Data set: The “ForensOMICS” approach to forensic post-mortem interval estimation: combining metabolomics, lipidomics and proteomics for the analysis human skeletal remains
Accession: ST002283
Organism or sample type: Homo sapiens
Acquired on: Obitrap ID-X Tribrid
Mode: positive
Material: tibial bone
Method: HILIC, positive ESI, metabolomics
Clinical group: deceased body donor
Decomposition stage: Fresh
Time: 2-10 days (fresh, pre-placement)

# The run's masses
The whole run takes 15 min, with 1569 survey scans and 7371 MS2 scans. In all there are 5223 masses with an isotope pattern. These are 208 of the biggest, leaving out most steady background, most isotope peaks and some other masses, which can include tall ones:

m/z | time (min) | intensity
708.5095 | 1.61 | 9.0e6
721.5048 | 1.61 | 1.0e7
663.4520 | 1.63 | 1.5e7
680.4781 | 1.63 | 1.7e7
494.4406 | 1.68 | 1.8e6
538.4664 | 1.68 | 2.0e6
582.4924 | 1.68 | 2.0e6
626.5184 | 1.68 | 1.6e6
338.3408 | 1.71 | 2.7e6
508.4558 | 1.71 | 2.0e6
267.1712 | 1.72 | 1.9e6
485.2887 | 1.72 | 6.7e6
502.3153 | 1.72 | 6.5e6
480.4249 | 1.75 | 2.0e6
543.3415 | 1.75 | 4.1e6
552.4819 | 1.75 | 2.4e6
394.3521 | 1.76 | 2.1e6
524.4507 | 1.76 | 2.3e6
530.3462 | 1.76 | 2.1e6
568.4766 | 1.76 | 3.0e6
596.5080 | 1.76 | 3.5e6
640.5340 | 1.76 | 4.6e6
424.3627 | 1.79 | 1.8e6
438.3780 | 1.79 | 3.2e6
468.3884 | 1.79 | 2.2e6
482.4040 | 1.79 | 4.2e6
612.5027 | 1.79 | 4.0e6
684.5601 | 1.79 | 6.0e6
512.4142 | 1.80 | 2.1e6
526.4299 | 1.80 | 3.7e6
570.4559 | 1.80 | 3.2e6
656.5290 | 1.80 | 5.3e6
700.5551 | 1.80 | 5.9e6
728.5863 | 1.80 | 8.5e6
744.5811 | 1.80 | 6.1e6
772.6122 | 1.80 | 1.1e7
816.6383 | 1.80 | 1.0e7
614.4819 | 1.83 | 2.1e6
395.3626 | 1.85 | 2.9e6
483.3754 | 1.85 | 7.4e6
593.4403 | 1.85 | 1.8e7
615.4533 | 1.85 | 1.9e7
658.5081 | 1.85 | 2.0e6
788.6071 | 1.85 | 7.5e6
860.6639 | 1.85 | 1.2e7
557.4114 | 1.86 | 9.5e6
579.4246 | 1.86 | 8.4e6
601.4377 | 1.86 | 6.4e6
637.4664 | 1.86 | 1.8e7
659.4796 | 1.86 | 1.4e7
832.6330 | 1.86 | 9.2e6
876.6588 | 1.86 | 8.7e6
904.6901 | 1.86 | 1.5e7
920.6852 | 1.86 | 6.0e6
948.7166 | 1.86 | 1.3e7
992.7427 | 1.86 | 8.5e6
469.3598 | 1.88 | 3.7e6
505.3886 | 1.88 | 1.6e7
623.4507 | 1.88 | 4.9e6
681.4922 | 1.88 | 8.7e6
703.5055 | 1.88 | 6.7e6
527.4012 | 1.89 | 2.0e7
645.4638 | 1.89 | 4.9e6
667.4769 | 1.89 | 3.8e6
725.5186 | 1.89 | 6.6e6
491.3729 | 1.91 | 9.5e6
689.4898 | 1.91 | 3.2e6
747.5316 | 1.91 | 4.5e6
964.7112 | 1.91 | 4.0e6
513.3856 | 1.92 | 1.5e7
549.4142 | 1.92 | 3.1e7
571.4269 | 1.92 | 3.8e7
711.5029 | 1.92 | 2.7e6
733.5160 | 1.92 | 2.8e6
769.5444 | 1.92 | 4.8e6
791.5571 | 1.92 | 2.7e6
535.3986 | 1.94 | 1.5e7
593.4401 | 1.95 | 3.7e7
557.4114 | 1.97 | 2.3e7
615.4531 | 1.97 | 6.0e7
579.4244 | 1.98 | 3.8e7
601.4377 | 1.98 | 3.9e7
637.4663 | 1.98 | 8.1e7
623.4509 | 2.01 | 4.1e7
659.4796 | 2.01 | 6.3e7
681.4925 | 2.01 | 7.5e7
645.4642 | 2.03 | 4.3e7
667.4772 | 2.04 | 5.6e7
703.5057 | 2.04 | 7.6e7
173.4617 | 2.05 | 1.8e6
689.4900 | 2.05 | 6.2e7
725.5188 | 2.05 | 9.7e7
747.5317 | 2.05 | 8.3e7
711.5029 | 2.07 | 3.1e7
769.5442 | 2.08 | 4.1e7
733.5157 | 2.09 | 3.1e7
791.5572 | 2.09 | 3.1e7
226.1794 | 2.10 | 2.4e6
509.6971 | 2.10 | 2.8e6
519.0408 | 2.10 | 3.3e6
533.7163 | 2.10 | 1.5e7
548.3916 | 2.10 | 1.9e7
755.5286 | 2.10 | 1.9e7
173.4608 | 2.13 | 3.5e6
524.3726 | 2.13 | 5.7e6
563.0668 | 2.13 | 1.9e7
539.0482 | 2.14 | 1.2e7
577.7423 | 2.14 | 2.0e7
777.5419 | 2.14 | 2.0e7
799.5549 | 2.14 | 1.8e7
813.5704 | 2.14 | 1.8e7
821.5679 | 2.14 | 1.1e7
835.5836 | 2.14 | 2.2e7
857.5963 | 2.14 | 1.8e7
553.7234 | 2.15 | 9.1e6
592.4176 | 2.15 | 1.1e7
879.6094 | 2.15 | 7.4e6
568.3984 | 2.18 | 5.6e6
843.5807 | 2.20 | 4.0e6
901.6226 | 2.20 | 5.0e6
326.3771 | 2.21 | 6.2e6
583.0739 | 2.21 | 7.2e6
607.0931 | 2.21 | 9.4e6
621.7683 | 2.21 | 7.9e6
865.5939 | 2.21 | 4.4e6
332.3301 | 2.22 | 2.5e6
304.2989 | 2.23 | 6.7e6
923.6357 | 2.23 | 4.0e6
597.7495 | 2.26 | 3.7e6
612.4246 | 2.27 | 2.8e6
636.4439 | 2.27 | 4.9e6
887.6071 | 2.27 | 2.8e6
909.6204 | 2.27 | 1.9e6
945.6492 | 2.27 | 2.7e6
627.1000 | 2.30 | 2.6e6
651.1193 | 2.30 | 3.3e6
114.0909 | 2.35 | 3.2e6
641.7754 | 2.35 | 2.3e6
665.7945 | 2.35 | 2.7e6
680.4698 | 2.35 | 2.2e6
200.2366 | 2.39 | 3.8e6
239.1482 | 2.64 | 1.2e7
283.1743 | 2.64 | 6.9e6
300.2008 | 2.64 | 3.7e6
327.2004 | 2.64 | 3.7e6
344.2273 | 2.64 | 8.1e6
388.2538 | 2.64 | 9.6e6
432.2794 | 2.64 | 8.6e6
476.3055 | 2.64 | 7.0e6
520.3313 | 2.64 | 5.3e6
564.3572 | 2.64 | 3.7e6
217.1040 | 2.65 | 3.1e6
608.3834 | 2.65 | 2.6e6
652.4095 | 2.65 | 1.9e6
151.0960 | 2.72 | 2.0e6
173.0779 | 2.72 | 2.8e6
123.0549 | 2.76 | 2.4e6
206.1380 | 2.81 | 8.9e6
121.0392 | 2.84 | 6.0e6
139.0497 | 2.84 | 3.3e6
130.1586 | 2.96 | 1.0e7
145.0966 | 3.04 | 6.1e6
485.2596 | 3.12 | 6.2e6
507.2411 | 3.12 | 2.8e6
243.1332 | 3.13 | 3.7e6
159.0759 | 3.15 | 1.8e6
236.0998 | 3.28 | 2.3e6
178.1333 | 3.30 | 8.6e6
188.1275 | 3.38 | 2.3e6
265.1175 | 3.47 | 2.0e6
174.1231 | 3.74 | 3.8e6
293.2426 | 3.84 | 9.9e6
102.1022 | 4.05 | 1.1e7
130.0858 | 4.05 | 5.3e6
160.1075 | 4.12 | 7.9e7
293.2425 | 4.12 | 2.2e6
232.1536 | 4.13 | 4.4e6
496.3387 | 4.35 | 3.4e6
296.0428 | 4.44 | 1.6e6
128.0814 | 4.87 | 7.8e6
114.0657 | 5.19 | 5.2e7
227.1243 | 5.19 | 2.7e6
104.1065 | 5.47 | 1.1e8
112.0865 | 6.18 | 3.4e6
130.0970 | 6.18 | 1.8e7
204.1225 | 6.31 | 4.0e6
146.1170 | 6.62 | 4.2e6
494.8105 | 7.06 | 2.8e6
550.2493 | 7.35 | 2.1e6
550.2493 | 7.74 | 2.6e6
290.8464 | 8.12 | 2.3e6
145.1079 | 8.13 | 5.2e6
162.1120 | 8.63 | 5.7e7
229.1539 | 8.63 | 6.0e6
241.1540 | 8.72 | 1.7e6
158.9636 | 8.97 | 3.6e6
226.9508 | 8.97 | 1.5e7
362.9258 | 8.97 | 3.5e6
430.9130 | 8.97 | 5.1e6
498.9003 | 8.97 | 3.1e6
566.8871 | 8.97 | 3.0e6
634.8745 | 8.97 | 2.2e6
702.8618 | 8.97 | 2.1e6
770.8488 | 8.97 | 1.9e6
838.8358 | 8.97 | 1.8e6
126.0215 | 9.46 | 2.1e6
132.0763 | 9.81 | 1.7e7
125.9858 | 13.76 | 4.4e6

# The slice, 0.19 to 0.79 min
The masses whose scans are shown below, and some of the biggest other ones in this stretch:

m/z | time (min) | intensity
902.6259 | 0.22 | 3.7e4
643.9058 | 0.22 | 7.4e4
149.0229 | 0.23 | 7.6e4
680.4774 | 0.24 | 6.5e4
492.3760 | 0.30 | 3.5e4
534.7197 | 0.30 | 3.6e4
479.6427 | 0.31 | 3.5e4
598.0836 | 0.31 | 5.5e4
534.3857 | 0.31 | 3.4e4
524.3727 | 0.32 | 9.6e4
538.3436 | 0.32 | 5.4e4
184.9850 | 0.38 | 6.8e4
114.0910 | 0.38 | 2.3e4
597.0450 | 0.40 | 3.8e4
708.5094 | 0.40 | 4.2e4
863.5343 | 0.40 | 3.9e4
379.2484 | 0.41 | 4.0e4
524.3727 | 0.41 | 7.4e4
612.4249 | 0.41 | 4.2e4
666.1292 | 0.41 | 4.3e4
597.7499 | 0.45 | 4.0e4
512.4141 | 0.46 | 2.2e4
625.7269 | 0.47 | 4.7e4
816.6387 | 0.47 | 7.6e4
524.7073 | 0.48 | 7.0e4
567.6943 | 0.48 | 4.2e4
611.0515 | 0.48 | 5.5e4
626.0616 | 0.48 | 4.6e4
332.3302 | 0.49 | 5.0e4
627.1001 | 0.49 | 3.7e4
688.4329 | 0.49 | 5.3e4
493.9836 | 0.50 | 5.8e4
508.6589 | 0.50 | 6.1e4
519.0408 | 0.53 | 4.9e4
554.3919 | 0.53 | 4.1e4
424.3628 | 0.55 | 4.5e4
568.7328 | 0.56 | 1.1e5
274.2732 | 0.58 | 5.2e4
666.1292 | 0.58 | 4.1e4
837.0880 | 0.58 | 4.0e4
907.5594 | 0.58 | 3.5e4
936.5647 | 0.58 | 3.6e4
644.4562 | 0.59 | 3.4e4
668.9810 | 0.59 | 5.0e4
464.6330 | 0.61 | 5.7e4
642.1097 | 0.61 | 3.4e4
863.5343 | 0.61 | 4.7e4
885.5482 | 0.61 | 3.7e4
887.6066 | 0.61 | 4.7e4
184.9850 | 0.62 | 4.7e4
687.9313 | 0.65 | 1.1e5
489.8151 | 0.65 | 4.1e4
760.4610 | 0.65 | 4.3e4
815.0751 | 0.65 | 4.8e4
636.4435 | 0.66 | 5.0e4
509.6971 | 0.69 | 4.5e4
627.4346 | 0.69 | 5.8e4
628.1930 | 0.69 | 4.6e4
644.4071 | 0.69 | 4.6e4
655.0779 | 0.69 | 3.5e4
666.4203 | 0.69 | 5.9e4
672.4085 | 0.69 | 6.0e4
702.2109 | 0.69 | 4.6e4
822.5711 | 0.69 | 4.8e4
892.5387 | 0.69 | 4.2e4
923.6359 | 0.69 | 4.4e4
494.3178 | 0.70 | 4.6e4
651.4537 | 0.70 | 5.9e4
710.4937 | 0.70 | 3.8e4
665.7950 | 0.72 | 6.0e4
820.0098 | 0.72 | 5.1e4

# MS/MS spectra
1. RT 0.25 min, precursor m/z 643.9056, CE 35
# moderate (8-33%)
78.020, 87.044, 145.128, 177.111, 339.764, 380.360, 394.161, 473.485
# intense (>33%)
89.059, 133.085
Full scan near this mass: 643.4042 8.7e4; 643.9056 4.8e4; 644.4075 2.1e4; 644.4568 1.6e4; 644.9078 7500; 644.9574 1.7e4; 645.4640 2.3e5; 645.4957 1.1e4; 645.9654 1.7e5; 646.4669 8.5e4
No confident match or formula. The spectrum may be mixed.

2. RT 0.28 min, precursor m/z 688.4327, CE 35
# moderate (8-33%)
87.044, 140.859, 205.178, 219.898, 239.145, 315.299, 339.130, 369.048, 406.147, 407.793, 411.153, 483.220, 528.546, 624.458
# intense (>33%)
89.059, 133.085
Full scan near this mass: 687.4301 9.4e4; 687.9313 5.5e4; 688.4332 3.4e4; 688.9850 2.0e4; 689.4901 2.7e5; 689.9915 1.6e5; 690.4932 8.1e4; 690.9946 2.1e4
Unknown. The spectrum may be mixed.

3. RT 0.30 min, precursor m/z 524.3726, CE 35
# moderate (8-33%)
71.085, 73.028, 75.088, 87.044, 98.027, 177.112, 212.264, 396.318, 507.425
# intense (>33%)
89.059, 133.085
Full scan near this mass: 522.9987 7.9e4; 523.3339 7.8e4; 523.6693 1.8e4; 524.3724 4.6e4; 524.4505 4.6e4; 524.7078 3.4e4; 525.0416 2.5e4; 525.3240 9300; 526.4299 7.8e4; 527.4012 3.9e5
Unknown. The spectrum may be mixed.

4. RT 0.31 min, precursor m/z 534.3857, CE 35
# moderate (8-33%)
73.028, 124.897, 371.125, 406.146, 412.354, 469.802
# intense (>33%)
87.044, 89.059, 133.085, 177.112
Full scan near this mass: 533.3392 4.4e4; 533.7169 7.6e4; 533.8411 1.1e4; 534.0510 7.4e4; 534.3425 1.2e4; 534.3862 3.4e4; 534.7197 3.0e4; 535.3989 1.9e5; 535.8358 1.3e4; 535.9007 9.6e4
No confident match or formula. The spectrum may be mixed.

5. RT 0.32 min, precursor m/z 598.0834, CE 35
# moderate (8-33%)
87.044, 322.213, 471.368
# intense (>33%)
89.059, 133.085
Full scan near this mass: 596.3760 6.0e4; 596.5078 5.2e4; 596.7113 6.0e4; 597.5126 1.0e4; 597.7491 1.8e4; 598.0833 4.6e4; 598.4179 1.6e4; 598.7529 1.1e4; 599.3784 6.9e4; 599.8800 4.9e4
Unknown.

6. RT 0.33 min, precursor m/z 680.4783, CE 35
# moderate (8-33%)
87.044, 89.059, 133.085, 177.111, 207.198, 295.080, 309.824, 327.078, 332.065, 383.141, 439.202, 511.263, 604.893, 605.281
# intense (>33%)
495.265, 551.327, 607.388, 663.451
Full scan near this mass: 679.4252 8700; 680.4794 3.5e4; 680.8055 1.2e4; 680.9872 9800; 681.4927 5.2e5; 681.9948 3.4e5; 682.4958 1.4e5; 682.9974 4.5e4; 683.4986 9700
[M+NH4]+ of C42H63O4P; best candidate, uncertain: Tris(2,4-di-tert-butylphenyl)phosphate, CC(C)(C)c1ccc(OP(=O)(Oc2ccc(C(C)(C)C)cc2C(C)(C)C)Oc2ccc(C(C)(C)C)cc2C(C)(C)C)c(C(C)(C)C)c1.
Peak assignments:
663.451 C42H64O4P+ (loss of NH3)
607.388 C38H56O4P+ (loss of C4H11N)
551.327 C34H48O4P+
495.265 C30H40O4P+
439.202 C26H32O4P+
Candidates for C42H63O4P [M+NH4]+, with the chance of each:
Tris(2,4-di-tert-butylphenyl)phosphate, CC(C)(C)c1ccc(OP(=O)(Oc2ccc(C(C)(C)C)cc2C(C)(C)C)Oc2ccc(C(C)(C)C)cc2C(C)(C)C)c(C(C)(C)C)c1 (69%)
tris(3,5-ditert-butylphenyl) phosphate, CC(C)(C)c1cc(OP(=O)(Oc2cc(C(C)(C)C)cc(C(C)(C)C)c2)Oc2cc(C(C)(C)C)cc(C(C)(C)C)c2)cc(C(C)(C)C)c1 (4%)
other (27%)

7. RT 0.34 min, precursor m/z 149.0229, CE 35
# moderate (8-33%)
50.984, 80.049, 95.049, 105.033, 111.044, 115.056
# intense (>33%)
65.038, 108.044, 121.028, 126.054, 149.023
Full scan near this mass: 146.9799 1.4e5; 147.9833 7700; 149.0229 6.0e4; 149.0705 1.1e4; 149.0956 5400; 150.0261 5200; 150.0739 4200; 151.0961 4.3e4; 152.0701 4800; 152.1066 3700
The ion is C8H5O3+.

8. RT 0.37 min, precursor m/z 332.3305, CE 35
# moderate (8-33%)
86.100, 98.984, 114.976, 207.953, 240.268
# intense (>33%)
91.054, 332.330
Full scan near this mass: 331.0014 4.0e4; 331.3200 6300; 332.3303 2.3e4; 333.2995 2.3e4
[M]+ of C23H42N; probably Benzyl-dimethyl-tetradecylammonium, CCCCCCCCCCCCCC[N+](C)(C)Cc1ccccc1 or a near isomer. A better scan would help confirm this.
Peak assignments:
332.330 precursor
240.268 C16H34N+ (loss of C7H8)
91.054 C7H7+
Candidates, with the chance of each:
Benzyl-dimethyl-tetradecylammonium, CCCCCCCCCCCCCC[N+](C)(C)Cc1ccccc1 as [M]+ (35%)
N-benzylhexadecan-1-amine, CCCCCCCCCCCCCCCCNCc1ccccc1 as [M+H]+ (4%)
Piptamine(antibiotic), CCCCCCCCCCCCCCCN(C)Cc1ccccc1 as [M+H]+ (3%)
other (58%)

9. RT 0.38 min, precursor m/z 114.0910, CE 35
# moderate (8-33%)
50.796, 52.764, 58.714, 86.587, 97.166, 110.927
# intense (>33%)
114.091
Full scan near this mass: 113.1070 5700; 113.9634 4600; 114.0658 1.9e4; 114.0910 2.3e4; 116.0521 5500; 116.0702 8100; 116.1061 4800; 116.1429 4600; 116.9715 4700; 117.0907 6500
The ion is C6H12NO+. A better scan would help confirm this. The spectrum may be mixed.

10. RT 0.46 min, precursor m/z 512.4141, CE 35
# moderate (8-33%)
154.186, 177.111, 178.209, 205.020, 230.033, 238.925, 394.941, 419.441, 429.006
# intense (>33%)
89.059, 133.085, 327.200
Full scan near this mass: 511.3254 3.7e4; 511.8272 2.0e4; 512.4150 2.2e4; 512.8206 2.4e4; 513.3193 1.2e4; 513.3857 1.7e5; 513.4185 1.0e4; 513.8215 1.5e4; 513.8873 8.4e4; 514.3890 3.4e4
C26H58NO8+; most likely C26H54O8 as [M+NH4]+. No structure assigned. The spectrum may be mixed.
Peak assignments:
327.200 C14H31O8+
177.111 C8H17O4+
133.085 C6H13O3+
89.059 C4H9O2+

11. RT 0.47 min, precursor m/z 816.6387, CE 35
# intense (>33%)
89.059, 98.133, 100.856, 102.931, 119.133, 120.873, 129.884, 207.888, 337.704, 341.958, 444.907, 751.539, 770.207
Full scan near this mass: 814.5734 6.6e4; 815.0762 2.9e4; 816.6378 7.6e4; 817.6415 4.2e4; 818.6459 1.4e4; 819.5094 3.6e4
Tentative composition C42H90NO13+. A better scan would help confirm this. Much of the strong signal is not assigned to this ion.

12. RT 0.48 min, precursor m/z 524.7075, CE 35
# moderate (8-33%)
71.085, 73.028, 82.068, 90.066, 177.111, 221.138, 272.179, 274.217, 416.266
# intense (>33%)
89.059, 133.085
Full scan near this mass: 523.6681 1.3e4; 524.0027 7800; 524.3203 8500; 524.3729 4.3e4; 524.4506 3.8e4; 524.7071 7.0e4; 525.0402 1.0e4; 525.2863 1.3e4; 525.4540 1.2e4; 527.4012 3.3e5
Unknown. The spectrum may be mixed.

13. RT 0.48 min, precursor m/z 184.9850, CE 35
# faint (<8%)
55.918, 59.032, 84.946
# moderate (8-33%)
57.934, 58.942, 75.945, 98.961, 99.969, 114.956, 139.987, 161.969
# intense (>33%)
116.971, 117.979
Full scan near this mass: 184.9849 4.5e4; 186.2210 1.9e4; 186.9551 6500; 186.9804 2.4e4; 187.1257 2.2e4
Likely inorganic or metal-containing ion.

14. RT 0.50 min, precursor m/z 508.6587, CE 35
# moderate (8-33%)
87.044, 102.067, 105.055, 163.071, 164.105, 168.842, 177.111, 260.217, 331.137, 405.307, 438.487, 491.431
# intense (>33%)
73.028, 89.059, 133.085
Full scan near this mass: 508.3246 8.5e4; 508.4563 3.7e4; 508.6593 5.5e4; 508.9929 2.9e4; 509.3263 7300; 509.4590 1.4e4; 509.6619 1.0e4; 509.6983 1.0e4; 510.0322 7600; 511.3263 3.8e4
Unknown. The spectrum may be mixed.

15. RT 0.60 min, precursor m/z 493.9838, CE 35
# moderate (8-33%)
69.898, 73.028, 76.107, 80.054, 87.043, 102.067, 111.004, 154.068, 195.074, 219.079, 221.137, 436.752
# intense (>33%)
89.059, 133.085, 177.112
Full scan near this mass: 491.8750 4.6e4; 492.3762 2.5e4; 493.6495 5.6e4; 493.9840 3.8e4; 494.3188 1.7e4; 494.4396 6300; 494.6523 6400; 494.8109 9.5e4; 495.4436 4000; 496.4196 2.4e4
No annotation. The spectrum may be mixed.

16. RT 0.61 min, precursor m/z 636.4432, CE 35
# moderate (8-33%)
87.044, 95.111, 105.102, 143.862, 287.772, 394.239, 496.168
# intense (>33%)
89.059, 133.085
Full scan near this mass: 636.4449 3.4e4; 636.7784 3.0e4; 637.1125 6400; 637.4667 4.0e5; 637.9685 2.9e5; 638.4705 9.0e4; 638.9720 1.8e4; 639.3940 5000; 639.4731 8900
Unassigned.

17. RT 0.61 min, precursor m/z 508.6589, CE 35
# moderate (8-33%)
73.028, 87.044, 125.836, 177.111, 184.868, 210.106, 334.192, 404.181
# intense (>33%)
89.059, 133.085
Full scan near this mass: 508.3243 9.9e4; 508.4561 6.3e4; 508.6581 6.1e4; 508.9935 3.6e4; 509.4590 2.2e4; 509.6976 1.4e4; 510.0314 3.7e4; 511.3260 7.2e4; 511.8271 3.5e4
Unknown. The spectrum may be mixed.

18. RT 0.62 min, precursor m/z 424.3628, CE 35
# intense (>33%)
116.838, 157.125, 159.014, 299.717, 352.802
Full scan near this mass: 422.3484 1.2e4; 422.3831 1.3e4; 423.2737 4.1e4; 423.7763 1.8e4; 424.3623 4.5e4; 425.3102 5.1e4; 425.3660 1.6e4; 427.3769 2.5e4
The ion is C22H50NO6+. A better scan would help confirm this. Much of the strong signal is not assigned to this ion.

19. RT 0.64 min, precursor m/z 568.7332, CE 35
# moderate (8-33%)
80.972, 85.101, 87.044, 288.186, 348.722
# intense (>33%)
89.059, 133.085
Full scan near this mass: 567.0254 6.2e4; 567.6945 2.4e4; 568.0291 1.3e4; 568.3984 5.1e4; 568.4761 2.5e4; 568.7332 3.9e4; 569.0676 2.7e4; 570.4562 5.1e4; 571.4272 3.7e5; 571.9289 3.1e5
Unknown. The spectrum may be mixed.

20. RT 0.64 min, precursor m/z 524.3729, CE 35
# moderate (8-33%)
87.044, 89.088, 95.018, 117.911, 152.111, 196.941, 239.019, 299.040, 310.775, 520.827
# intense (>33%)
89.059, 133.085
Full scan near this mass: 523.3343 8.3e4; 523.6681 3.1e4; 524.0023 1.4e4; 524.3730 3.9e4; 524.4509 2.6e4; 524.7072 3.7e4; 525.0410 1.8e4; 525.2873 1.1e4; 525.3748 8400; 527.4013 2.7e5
No annotation. The spectrum may be mixed.

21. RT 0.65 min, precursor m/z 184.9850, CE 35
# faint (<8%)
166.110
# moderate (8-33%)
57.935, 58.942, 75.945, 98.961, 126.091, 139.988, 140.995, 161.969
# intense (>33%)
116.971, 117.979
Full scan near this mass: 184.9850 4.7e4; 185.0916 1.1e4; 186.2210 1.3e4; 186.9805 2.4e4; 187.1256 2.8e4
Likely inorganic or metal-containing ion.

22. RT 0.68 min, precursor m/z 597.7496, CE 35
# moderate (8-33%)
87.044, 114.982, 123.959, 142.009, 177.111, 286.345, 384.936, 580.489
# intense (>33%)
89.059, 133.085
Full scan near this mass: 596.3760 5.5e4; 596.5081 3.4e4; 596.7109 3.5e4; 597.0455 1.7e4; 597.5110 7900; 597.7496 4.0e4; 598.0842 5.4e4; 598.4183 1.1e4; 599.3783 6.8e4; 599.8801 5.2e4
Not annotated. The spectrum may be mixed.

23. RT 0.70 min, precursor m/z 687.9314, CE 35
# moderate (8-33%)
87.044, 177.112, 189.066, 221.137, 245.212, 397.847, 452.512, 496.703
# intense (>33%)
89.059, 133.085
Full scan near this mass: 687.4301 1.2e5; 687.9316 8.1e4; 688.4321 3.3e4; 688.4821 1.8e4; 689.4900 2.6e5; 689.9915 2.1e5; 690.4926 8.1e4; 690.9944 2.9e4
Unknown. The spectrum may be mixed.

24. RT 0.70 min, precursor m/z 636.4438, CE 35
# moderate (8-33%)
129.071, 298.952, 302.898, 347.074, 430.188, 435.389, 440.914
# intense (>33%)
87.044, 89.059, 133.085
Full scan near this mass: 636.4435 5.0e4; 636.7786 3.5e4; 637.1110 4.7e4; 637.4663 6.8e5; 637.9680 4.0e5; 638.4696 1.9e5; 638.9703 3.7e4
Not annotated.

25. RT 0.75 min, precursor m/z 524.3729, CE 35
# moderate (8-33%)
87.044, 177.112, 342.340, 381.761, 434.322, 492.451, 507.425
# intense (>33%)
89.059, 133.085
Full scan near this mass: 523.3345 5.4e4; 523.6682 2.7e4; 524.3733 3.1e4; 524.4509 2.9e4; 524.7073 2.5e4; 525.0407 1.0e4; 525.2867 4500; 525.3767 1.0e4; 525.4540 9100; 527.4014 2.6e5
No confident match or formula. The spectrum may be mixed.

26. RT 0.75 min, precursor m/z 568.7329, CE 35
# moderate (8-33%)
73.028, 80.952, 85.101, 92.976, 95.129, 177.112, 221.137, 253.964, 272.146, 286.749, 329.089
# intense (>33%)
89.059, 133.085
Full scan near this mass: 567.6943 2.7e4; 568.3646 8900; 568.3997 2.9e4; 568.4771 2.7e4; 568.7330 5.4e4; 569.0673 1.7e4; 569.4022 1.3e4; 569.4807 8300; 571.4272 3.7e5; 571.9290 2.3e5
Not annotated. The spectrum may be mixed.

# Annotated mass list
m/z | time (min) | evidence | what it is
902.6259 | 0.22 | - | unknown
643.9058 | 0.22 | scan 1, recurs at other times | unknown (perhaps background, or a peak's tail)
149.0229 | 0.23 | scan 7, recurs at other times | probably C8H5O3+ (perhaps background, or a peak's tail)
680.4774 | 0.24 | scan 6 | tentatively Tris(2,4-di-tert-butylphenyl)phosphate, C42H63O4P [M+NH4]+, usually a lab contaminant
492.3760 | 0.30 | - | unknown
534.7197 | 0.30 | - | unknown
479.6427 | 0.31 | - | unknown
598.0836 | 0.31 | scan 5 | unknown
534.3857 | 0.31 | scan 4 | unknown
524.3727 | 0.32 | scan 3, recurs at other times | unknown (perhaps background, or a peak's tail)
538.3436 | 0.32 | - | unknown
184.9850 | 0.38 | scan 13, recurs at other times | probably an inorganic or metal-containing ion (perhaps background, or a peak's tail)
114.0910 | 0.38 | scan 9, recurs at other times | probably C6H12NO+ (the spectrum may be mixed) (perhaps background, or a peak's tail)
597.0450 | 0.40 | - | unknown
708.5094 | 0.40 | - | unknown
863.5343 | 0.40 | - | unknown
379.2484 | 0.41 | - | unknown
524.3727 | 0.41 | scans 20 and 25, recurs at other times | unknown (perhaps background, or a peak's tail)
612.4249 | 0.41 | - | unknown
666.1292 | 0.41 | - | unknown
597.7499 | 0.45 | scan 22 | unknown
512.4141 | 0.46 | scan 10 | probably C26H54O8 [M+NH4]+ (the spectrum may be mixed)
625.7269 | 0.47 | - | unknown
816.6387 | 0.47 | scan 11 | tentatively C42H90NO13+ (the spectrum may be mixed)
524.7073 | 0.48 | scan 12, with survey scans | probably an isotope peak of 524.3727
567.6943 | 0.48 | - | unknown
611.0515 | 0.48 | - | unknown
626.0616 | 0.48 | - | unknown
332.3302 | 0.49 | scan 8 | likely Benzyl-dimethyl-tetradecylammonium or an isomer, C23H42N [M]+, usually a lab contaminant
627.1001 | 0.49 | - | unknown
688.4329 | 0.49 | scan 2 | unknown
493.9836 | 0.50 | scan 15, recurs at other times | unknown (perhaps background, or a peak's tail)
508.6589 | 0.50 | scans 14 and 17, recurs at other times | unknown (perhaps background, or a peak's tail)
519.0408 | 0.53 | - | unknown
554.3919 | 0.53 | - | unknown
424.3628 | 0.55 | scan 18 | probably C22H50NO6+ (the spectrum may be mixed)
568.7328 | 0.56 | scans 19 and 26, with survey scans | probably an isotope peak of 568.3987
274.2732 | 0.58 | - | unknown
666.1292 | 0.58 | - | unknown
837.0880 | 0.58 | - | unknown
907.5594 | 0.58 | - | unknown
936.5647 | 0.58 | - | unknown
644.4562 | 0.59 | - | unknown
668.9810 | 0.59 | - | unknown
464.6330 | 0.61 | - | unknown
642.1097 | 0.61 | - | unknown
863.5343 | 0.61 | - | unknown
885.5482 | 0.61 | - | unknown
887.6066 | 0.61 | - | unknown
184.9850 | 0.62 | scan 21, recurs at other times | probably an inorganic or metal-containing ion (perhaps background, or a peak's tail)
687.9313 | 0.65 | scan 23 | unknown
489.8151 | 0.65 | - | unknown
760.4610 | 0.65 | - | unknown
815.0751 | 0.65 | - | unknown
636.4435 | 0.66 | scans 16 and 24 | unknown
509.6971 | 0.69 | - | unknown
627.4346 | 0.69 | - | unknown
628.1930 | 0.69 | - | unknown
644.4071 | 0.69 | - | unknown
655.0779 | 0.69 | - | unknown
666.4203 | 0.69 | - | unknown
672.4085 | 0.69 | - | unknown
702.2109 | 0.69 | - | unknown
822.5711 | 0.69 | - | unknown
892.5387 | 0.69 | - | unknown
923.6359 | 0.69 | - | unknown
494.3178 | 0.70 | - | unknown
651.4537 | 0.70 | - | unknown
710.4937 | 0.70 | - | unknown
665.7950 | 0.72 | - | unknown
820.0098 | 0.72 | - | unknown